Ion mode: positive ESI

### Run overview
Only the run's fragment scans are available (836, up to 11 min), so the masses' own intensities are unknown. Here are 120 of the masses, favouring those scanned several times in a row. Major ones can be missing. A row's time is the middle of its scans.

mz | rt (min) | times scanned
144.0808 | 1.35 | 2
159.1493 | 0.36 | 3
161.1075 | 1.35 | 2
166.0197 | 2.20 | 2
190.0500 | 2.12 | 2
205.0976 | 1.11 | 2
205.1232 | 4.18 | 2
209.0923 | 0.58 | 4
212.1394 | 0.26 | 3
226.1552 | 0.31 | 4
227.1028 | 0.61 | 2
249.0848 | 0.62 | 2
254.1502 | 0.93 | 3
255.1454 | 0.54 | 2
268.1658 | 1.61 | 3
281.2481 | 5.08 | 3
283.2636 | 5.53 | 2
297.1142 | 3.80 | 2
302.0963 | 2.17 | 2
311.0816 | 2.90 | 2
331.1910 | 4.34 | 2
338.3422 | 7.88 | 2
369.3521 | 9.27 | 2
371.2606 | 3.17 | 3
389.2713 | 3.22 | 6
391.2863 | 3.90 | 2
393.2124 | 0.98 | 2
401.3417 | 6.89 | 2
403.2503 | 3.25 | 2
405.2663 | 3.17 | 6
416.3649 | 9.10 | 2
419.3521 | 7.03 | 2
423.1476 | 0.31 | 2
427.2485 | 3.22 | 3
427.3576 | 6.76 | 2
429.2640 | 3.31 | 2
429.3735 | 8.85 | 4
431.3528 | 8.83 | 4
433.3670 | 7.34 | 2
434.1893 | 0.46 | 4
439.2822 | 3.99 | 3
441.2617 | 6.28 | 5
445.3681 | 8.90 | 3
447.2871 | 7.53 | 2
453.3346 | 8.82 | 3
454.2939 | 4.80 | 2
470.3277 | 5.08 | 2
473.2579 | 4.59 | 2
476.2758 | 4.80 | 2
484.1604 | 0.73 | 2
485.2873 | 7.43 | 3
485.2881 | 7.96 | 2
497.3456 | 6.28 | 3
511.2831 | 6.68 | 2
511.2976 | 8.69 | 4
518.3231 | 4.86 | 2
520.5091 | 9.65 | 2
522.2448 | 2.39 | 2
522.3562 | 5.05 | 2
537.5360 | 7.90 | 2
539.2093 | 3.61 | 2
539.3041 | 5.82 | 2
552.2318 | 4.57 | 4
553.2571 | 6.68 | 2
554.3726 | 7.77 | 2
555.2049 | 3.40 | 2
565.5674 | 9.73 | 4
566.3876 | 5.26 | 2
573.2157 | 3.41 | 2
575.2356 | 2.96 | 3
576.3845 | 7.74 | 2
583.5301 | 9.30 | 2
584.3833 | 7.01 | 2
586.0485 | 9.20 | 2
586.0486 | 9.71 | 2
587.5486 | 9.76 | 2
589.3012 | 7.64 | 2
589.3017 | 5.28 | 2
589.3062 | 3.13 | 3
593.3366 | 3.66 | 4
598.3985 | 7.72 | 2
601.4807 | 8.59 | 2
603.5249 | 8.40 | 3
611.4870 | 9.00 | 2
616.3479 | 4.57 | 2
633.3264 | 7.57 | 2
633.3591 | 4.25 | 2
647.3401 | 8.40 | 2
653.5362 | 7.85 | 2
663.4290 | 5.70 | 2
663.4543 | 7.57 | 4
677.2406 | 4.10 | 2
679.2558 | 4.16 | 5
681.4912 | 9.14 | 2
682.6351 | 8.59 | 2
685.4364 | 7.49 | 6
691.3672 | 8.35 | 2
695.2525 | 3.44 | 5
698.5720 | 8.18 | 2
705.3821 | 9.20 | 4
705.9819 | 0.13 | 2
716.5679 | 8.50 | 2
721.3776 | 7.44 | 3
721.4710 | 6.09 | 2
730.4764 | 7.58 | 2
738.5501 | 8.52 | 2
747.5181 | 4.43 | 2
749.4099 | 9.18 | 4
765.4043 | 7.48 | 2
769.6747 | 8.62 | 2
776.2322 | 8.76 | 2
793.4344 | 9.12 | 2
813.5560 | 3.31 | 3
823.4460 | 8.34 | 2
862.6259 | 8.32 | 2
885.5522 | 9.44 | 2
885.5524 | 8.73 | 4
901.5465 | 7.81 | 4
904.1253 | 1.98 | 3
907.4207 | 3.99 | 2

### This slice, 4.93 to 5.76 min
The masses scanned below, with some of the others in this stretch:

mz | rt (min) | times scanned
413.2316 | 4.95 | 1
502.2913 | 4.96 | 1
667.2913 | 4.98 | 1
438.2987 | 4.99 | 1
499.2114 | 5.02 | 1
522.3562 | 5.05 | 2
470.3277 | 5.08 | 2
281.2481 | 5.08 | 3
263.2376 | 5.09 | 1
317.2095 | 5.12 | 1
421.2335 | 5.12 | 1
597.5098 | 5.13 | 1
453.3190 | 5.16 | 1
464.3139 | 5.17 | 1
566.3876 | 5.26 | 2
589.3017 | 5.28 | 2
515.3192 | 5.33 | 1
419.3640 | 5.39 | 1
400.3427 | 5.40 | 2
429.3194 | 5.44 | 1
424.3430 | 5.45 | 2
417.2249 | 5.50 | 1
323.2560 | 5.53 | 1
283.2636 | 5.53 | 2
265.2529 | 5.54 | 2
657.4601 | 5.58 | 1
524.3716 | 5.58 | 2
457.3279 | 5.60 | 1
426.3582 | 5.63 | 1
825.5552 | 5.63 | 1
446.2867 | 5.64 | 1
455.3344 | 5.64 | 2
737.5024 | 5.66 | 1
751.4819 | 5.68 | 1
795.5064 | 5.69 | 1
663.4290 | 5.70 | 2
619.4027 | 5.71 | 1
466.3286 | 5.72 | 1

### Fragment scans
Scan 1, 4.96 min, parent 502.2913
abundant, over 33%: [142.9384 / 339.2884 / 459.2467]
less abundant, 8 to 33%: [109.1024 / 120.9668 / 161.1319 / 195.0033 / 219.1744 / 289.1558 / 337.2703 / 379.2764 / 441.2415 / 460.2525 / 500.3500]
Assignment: Likely the lipid LPE 18:1 (C23H46NO7P, [M+Na]+).
Peaks: 459.2467: C21H41NaO7P+ (loss of C2H5N); 337.2703: C19H38NaO3+ (loss of C4H8NO4P); 219.1744: C15H23O+; 195.0033: C3H9NaO6P+; 161.1319: C12H17+; 109.1024: C8H13+

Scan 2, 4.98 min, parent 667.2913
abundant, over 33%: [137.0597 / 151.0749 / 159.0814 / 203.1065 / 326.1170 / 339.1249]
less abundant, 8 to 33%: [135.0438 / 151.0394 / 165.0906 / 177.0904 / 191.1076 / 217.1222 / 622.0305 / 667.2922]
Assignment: Candidate ion formulas, none certain: C40H43O9+, score 0.18. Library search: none.

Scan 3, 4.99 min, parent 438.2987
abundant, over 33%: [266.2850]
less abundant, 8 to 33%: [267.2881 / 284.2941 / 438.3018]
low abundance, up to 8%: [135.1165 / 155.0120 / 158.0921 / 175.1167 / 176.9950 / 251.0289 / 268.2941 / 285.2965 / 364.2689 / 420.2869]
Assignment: C21H45NO6P+; most likely C21H44NO6P as [M+H]+. No structure assigned. Likely class: Glycerophospholipids.
Peaks: 438.3018: C21H45NO6P+ precursor; 420.2869: C21H43NO5P+ (loss of H2O); 284.2941: C18H38NO+ (loss of C3H7O5P); 266.2850: C18H36N+ (loss of C3H9O6P); 135.1165: C10H15+

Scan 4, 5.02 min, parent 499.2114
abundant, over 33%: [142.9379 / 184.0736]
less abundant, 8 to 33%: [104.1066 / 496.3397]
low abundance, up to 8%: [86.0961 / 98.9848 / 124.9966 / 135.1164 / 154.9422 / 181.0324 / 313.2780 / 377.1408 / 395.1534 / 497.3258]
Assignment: Fragments with one fitting formula: 104.1066 C5H14NO+, 86.0961 C5H12N+. No formula scored well. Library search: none.

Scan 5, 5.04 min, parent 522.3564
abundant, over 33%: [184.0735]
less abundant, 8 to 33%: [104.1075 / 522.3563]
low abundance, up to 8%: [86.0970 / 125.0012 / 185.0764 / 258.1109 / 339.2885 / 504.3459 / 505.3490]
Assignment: Level 3: LPC 18:1 | C26H52NO7P | [M+H]+.
Peaks: 522.3563: C26H53NO7P+ precursor; 504.3459: C26H51NO6P+ (loss of H2O); 184.0735: C5H15NO4P+; 104.1075: C5H14NO+

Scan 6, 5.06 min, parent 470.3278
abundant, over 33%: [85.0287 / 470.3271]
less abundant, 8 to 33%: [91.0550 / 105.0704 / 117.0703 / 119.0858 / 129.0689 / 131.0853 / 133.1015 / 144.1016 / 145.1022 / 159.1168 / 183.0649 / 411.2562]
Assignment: Tentatively the lipid CAR 22:7 (C29H43NO4, [M+H]+).
Peaks: 470.3271: C29H44NO4+ precursor; 411.2562: C26H35O4+ (loss of C3H9N); 183.0649: C9H11O4+; 159.1168: C12H15+; 145.1022: C11H13+; 144.1016: C7H14NO2+; 133.1015: C10H13+; 131.0853: C10H11+; 119.0858: C9H11+; 117.0703: C9H9+; 105.0704: C8H9+; 91.0550: C7H7+; 85.0287: C4H5O2+

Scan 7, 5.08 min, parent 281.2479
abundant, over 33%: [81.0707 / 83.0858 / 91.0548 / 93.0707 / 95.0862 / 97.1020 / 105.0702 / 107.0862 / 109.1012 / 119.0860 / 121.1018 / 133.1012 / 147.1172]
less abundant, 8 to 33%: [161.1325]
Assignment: The ion is C18H33O2+.
Peaks: 147.1172: C11H15+; 133.1012: C10H13+; 121.1018: C9H13+ (loss of C9H20O2); 119.0860: C9H11+; 109.1012: C8H13+ (loss of C10H20O2); 107.0862: C8H11+ (loss of C10H22O2); 105.0702: C8H9+; 97.1020: C7H13+ (loss of C11H20O2); 95.0862: C7H11+ (loss of C11H22O2); 93.0707: C7H9+ (loss of C11H24O2); 91.0548: C7H7+; 83.0858: C6H11+ (loss of C12H22O2); 81.0707: C6H9+

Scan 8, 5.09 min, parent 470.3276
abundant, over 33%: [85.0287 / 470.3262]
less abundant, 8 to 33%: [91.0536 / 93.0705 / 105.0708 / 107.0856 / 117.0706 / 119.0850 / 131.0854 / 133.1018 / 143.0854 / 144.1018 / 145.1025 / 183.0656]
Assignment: Tentatively the lipid CAR 22:7 (C29H43NO4, [M+H]+).
Peaks: 470.3262: C29H44NO4+ precursor; 183.0656: C9H11O4+; 145.1025: C11H13+; 144.1018: C7H14NO2+; 143.0854: C11H11+; 133.1018: C10H13+; 131.0854: C10H11+; 119.0850: C9H11+; 117.0706: C9H9+; 107.0856: C8H11+; 105.0708: C8H9+; 93.0705: C7H9+; 91.0536: C7H7+; 85.0287: C4H5O2+

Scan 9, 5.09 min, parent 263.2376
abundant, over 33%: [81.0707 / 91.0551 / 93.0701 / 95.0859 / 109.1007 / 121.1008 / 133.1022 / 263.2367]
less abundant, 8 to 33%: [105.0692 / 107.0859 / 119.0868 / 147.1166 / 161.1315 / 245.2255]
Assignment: The ion is C18H31O+.
Peaks: 263.2367: C18H31O+ precursor; 245.2255: C18H29+ (loss of H2O); 147.1166: C11H15+ (loss of C7H16O); 133.1022: C10H13+ (loss of C8H18O); 121.1008: C9H13+ (loss of C9H18O); 119.0868: C9H11+ (loss of C9H20O); 109.1007: C8H13+ (loss of C10H18O); 107.0859: C8H11+ (loss of C10H20O); 105.0692: C8H9+ (loss of C10H22O); 95.0859: C7H11+ (loss of C11H20O); 93.0701: C7H9+ (loss of C11H22O); 91.0551: C7H7+ (loss of C11H24O); 81.0707: C6H9+ (loss of C12H22O)

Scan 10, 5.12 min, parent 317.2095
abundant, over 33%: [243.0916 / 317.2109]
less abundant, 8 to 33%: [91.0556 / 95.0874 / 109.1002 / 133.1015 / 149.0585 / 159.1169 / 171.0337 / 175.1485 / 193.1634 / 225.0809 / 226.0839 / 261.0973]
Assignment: The ion is C18H30NaO3+. Another ion of the same compound would help confirm this.

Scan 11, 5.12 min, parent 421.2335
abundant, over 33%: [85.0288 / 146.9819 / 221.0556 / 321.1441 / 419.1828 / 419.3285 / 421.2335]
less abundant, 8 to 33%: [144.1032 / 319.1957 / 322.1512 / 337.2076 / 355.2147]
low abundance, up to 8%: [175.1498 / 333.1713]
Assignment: Tentatively Tri(butoxyethyl)phosphate, CCCCOCCOP(=O)(OCCOCCCC)OCCOCCCC or a related isomer (C18H39O7P, [M+Na]+). Likely class: Organic phosphoric acids and derivatives.
Peaks: 421.2335: C18H39NaO7P+ precursor; 321.1441: C12H27NaO6P+ (loss of C6H12O); 221.0556: C6H15NaO5P+; 146.9819: C2H5NaO4P+; 85.0288: C4H5O2+
Structure candidates for C18H39O7P [M+Na]+, most likely first: Tri(butoxyethyl)phosphate, CCCCOCCOP(=O)(OCCOCCCC)OCCOCCCC: 0.43; tris[2-(2-methylpropoxy)ethyl] phosphate, CC(C)COCCOP(=O)(OCCOCC(C)C)OCCOCC(C)C: 0.16; tris[2-[(2-methylpropan-2-yl)oxy]ethyl] phosphate, CC(C)(C)OCCOP(=O)(OCCOC(C)(C)C)OCCOC(C)(C)C: 0.06; tris[1-(2-methylpropoxy)ethyl] phosphate, CC(C)COC(C)OP(=O)(OC(C)OCC(C)C)OC(C)OCC(C)C: 0.04; other: 0.31

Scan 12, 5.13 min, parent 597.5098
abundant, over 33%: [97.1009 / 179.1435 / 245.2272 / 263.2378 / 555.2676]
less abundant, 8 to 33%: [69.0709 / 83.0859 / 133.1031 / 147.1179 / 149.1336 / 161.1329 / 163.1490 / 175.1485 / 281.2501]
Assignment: The ion is C36H69O6+.
Peaks: 263.2378: C18H31O+; 245.2272: C18H29+; 179.1435: C12H19O+; 175.1485: C13H19+; 163.1490: C12H19+; 161.1329: C12H17+; 149.1336: C11H17+; 147.1179: C11H15+; 97.1009: C7H13+; 83.0859: C6H11+; 69.0709: C5H9+

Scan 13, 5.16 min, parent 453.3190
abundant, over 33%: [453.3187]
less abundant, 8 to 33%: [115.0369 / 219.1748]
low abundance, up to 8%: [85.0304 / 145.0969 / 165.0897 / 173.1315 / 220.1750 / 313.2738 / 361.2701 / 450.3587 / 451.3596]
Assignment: Fragments with one fitting formula: 145.0969 C6H13N2O2+. Candidate ion formulas, none certain: C24H46NaO6+, score 0.10. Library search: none.

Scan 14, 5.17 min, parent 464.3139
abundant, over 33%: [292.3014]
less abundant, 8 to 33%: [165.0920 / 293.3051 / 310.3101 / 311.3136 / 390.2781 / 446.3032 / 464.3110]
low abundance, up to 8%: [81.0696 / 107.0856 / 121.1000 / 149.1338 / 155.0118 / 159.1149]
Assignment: C23H47NO6P+; most likely C23H46NO6P as [M+H]+. No structure assigned.
Peaks: 464.3110: C23H47NO6P+ precursor; 446.3032: C23H45NO5P+ (loss of H2O); 390.2781: C20H41NO4P+ (loss of C3H6O2); 310.3101: C20H40NO+ (loss of C3H7O5P); 292.3014: C20H38N+ (loss of C3H9O6P); 165.0920: C10H13O2+; 149.1338: C11H17+; 107.0856: C8H11+; 81.0696: C6H9+
Structure candidates for C23H46NO6P [M+H]+, most likely first: CCCCCC=CCC=CCCCCCCCCNCCOP(=O)(O)OCC(O)CO (in silico): 0.14; other: 0.86

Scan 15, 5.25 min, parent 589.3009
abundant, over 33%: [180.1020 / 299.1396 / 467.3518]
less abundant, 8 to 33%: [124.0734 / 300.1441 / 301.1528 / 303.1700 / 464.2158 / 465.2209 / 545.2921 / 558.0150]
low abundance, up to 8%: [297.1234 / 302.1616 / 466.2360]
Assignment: Tentatively C=CC1=C(C)C(Cc2[nH]c(Cc3[nH]c(C=C4NC(=O)C(C)=C4CC)c(C)c3CCC(=O)O)c(CCC(=O)O)c2C)NC1=O or a related isomer (C33H40N4O6, [M+H]+).
Peaks: 545.2921: C32H39N3O5+•; 465.2209: C30H29N2O3+; 464.2158: C26H30N3O5+ (loss of C7H11NO); 303.1700: C17H23N2O3+; 302.1616: C14H24NO6+; 299.1396: C17H19N2O3+; 297.1234: C17H17N2O3+; 180.1020: C10H14NO2+

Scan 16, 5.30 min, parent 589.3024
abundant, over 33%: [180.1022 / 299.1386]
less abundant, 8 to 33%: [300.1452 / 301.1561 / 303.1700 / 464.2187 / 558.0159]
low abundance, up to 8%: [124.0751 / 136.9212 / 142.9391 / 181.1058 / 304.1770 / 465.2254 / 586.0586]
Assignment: Tentatively C=CC1=C(C)C(Cc2[nH]c(Cc3[nH]c(C=C4NC(=O)C(C)=C4CC)c(C)c3CCC(=O)O)c(CCC(=O)O)c2C)NC1=O or a related isomer (C33H40N4O6, [M+H]+).
Peaks: 465.2254: C28H33O6+ (loss of C5H8N4); 464.2187: C26H30N3O5+ (loss of C7H11NO); 303.1700: C17H23N2O3+; 301.1561: C17H21N2O3+; 300.1452: C14H22NO6+; 299.1386: C17H19N2O3+; 180.1022: C10H14NO2+

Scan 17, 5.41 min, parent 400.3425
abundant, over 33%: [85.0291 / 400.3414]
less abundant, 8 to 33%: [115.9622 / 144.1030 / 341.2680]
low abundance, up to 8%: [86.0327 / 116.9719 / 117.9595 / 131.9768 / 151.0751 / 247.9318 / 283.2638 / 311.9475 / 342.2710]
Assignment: acylcarnitine; CAR 16:0; C23H45NO4; [M+H]+.
Peaks: 400.3414: C23H46NO4+ precursor; 341.2680: C20H37O4+ (loss of C3H9N); 283.2638: C18H35O2+ (loss of C5H11NO2); 144.1030: C7H14NO2+; 85.0291: C4H5O2+

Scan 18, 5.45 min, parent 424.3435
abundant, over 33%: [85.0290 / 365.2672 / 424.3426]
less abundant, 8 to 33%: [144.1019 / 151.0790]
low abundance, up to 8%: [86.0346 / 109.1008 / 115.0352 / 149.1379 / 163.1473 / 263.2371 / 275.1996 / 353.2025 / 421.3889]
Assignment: [M+H]+ of CAR 18:2, C25H45NO4 (rule-based lipid annotation).
Peaks: 424.3426: C25H46NO4+ precursor; 365.2672: C22H37O4+ (loss of C3H9N); 263.2371: C18H31O+ (loss of C7H15NO3); 144.1019: C7H14NO2+; 109.1008: C8H13+; 85.0290: C4H5O2+

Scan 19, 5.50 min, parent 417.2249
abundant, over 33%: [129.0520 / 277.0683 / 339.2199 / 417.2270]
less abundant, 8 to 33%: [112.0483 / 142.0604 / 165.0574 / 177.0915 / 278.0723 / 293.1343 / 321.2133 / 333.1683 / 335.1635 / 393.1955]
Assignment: Tentatively CCCCCCCCCCOC(=O)c1ccccc1C(=O)OCCOCCO or a related isomer (C22H34O6, [M+Na]+). Likely class: Benzene and substituted derivatives.
Peaks: 417.2270: C22H34NaO6+ precursor; 277.0683: C12H14NaO6+ (loss of C10H20); 177.0915: C11H13O2+; 129.0520: C4H10NaO3+

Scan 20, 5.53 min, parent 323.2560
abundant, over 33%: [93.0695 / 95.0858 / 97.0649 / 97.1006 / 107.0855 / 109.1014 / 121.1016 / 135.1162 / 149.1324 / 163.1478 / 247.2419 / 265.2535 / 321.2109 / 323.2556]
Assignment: Ion formula probably C18H36NaO3+.
Peaks: 323.2556: C18H36NaO3+ precursor; 265.2535: C18H33O+; 247.2419: C18H31+; 163.1478: C12H19+; 149.1324: C11H17+; 135.1162: C10H15+; 121.1016: C9H13+; 109.1014: C8H13+; 107.0855: C8H11+; 97.1006: C7H13+; 97.0649: C6H9O+; 95.0858: C7H11+; 93.0695: C7H9+
Structure candidates for C18H36O3 [M+Na]+, most likely first: 18-hydroxyoctadecanoic acid, O=C(O)CCCCCCCCCCCCCCCCCO: 0.24; 10(S)-Hydroxyoctadecanoic acid, CCCCCCCCC(O)CCCCCCCCC(=O)O: 0.11; 9-hydroxy-octadecanoate, CCCCCCCCCC(O)CCCCCCCC(=O)O: 0.04; 11-Hydroxystearic acid, CCCCCCCC(O)CCCCCCCCCC(=O)O: 0.04; other: 0.57

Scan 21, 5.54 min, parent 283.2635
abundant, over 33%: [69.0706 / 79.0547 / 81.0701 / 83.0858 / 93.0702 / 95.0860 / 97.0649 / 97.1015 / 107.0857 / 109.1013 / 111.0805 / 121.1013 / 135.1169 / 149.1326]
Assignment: The ion is C18H35O2+.
Peaks: 149.1326: C11H17+; 135.1169: C10H15+; 121.1013: C9H13+; 111.0805: C7H11O+ (loss of C11H24O); 109.1013: C8H13+ (loss of C10H22O2); 107.0857: C8H11+; 97.1015: C7H13+ (loss of C11H22O2); 97.0649: C6H9O+ (loss of C12H26O); 95.0860: C7H11+ (loss of C11H24O2); 93.0702: C7H9+; 83.0858: C6H11+; 81.0701: C6H9+; 79.0547: C6H7+; 69.0706: C5H9+

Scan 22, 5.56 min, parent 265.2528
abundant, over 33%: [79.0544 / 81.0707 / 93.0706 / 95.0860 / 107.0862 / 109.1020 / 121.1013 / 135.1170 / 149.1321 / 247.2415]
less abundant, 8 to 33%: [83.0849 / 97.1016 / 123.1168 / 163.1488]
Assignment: The ion is C18H33O+.
Peaks: 247.2415: C18H31+ (loss of H2O); 163.1488: C12H19+ (loss of C6H14O); 149.1321: C11H17+ (loss of C7H16O); 135.1170: C10H15+ (loss of C8H18O); 123.1168: C9H15+ (loss of C9H18O); 121.1013: C9H13+ (loss of C9H20O); 109.1020: C8H13+ (loss of C10H20O); 107.0862: C8H11+ (loss of C10H22O); 97.1016: C7H13+ (loss of C11H20O); 95.0860: C7H11+ (loss of C11H22O); 93.0706: C7H9+ (loss of C11H24O); 83.0849: C6H11+ (loss of C12H22O); 81.0707: C6H9+ (loss of C12H24O); 79.0544: C6H7+ (loss of C12H26O)

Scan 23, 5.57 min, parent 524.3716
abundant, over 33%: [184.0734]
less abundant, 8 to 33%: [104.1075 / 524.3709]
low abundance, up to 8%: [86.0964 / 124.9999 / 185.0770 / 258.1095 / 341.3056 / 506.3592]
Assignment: Level 3: LPC 18:0 | C26H54NO7P | [M+H]+.
Peaks: 524.3709: C26H55NO7P+ precursor; 506.3592: C26H53NO6P+ (loss of H2O); 184.0734: C5H15NO4P+; 124.9999: C2H6O4P+; 104.1075: C5H14NO+; 86.0964: C5H12N+

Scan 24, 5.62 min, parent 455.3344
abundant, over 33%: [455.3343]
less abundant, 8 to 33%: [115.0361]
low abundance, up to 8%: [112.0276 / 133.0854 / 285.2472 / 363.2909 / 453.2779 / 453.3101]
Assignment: Ion formula probably C24H48NaO6+.
Peaks: 455.3343: C24H48NaO6+ precursor; 363.2909: C23H39O3+; 115.0361: C3H8NaO3+

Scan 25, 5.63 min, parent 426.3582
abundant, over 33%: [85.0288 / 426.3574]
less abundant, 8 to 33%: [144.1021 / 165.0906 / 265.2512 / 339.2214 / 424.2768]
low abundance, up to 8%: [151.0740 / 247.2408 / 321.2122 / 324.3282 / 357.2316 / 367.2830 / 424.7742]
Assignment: Level 3: CAR 18:1 | C25H47NO4 | [M+H]+.
Peaks: 426.3574: C25H48NO4+ precursor; 367.2830: C22H39O4+ (loss of C3H9N); 324.3282: C21H42NO+ (loss of C4H6O3); 165.0906: C10H13O2+; 144.1021: C7H14NO2+; 85.0288: C4H5O2+

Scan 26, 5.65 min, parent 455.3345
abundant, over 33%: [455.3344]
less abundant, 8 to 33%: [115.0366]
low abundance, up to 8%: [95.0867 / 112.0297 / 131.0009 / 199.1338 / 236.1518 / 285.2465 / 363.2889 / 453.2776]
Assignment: C24H48NaO6+; most likely C24H48O6 as [M+Na]+. No structure assigned.
Peaks: 455.3344: C24H48NaO6+ precursor; 199.1338: C11H19O3+; 115.0366: C3H8NaO3+

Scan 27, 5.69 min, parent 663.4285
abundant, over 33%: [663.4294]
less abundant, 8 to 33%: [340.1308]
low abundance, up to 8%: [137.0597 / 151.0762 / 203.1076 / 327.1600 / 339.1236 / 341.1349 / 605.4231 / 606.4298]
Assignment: Candidate ion formulas, none certain: C41H59O7+, score 0.17. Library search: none.

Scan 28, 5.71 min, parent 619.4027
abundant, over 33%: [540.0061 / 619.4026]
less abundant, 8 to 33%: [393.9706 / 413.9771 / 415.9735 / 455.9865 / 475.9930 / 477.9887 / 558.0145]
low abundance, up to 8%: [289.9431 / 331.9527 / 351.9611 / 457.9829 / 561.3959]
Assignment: Ion formula probably C30H60NaO11+. Much of the strong signal is not assigned to this ion.

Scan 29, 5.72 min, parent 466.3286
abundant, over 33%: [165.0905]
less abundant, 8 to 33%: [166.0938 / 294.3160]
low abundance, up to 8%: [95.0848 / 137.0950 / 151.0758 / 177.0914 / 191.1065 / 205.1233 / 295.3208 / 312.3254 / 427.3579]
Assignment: Tentatively the lipid LPE O-18:1 (C23H48NO6P, [M+H]+). Another ion of the same compound would help confirm this.
Peaks: 294.3160: C20H40N+ (loss of C3H9O6P); 205.1233: C13H17O2+; 165.0905: C10H13O2+

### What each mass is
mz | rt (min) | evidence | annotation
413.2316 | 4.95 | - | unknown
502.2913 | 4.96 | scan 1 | likely LPE 18:1, C23H46NO7P [M+Na]+
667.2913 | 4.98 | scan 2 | unknown
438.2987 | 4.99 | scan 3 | probably C21H44NO6P [M+H]+
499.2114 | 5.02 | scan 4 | unknown
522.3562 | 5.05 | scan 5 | LPC 18:1, C26H52NO7P [M+H]+
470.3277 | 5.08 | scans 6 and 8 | tentatively CAR 22:7, C29H43NO4 [M+H]+
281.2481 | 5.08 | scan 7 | C18H33O2+
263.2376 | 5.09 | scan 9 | C18H31O+
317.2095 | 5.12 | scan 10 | probably C18H30NaO3+
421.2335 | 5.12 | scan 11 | tentatively Tri(butoxyethyl)phosphate or an isomer, C18H39O7P [M+Na]+, usually a lab contaminant
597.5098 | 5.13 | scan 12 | C36H69O6+
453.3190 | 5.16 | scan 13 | unknown
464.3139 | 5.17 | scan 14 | probably C23H46NO6P [M+H]+
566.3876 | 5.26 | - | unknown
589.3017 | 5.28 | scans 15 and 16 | tentatively C=CC1=C(C)C(Cc2[nH]c(Cc3[nH]c(C=C4NC(=O)C(C)=C4CC)c(C)c3CCC(=O)O)c(CCC(=O)O)c2C)NC1=O or an isomer, C33H40N4O6 [M+H]+
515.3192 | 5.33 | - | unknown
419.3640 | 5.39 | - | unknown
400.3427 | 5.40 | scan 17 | CAR 16:0, C23H45NO4 [M+H]+
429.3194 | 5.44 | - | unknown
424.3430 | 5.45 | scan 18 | CAR 18:2, C25H45NO4 [M+H]+
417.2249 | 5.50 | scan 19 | tentatively CCCCCCCCCCOC(=O)c1ccccc1C(=O)OCCOCCO or an isomer, C22H34O6 [M+Na]+
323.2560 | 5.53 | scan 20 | tentatively C18H36NaO3+
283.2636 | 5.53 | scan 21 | C18H35O2+
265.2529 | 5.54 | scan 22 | C18H33O+
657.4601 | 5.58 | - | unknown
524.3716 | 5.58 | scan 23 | LPC 18:0, C26H54NO7P [M+H]+
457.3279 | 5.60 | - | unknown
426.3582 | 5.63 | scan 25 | CAR 18:1, C25H47NO4 [M+H]+
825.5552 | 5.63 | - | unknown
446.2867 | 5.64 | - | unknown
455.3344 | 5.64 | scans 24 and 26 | probably C24H48O6 [M+Na]+
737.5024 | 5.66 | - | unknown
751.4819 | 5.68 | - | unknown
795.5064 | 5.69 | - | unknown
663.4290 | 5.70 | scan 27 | unknown
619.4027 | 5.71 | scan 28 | tentatively C30H60NaO11+ (the spectrum may be mixed)
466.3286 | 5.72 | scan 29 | tentatively LPE O-18:1, C23H48NO6P [M+H]+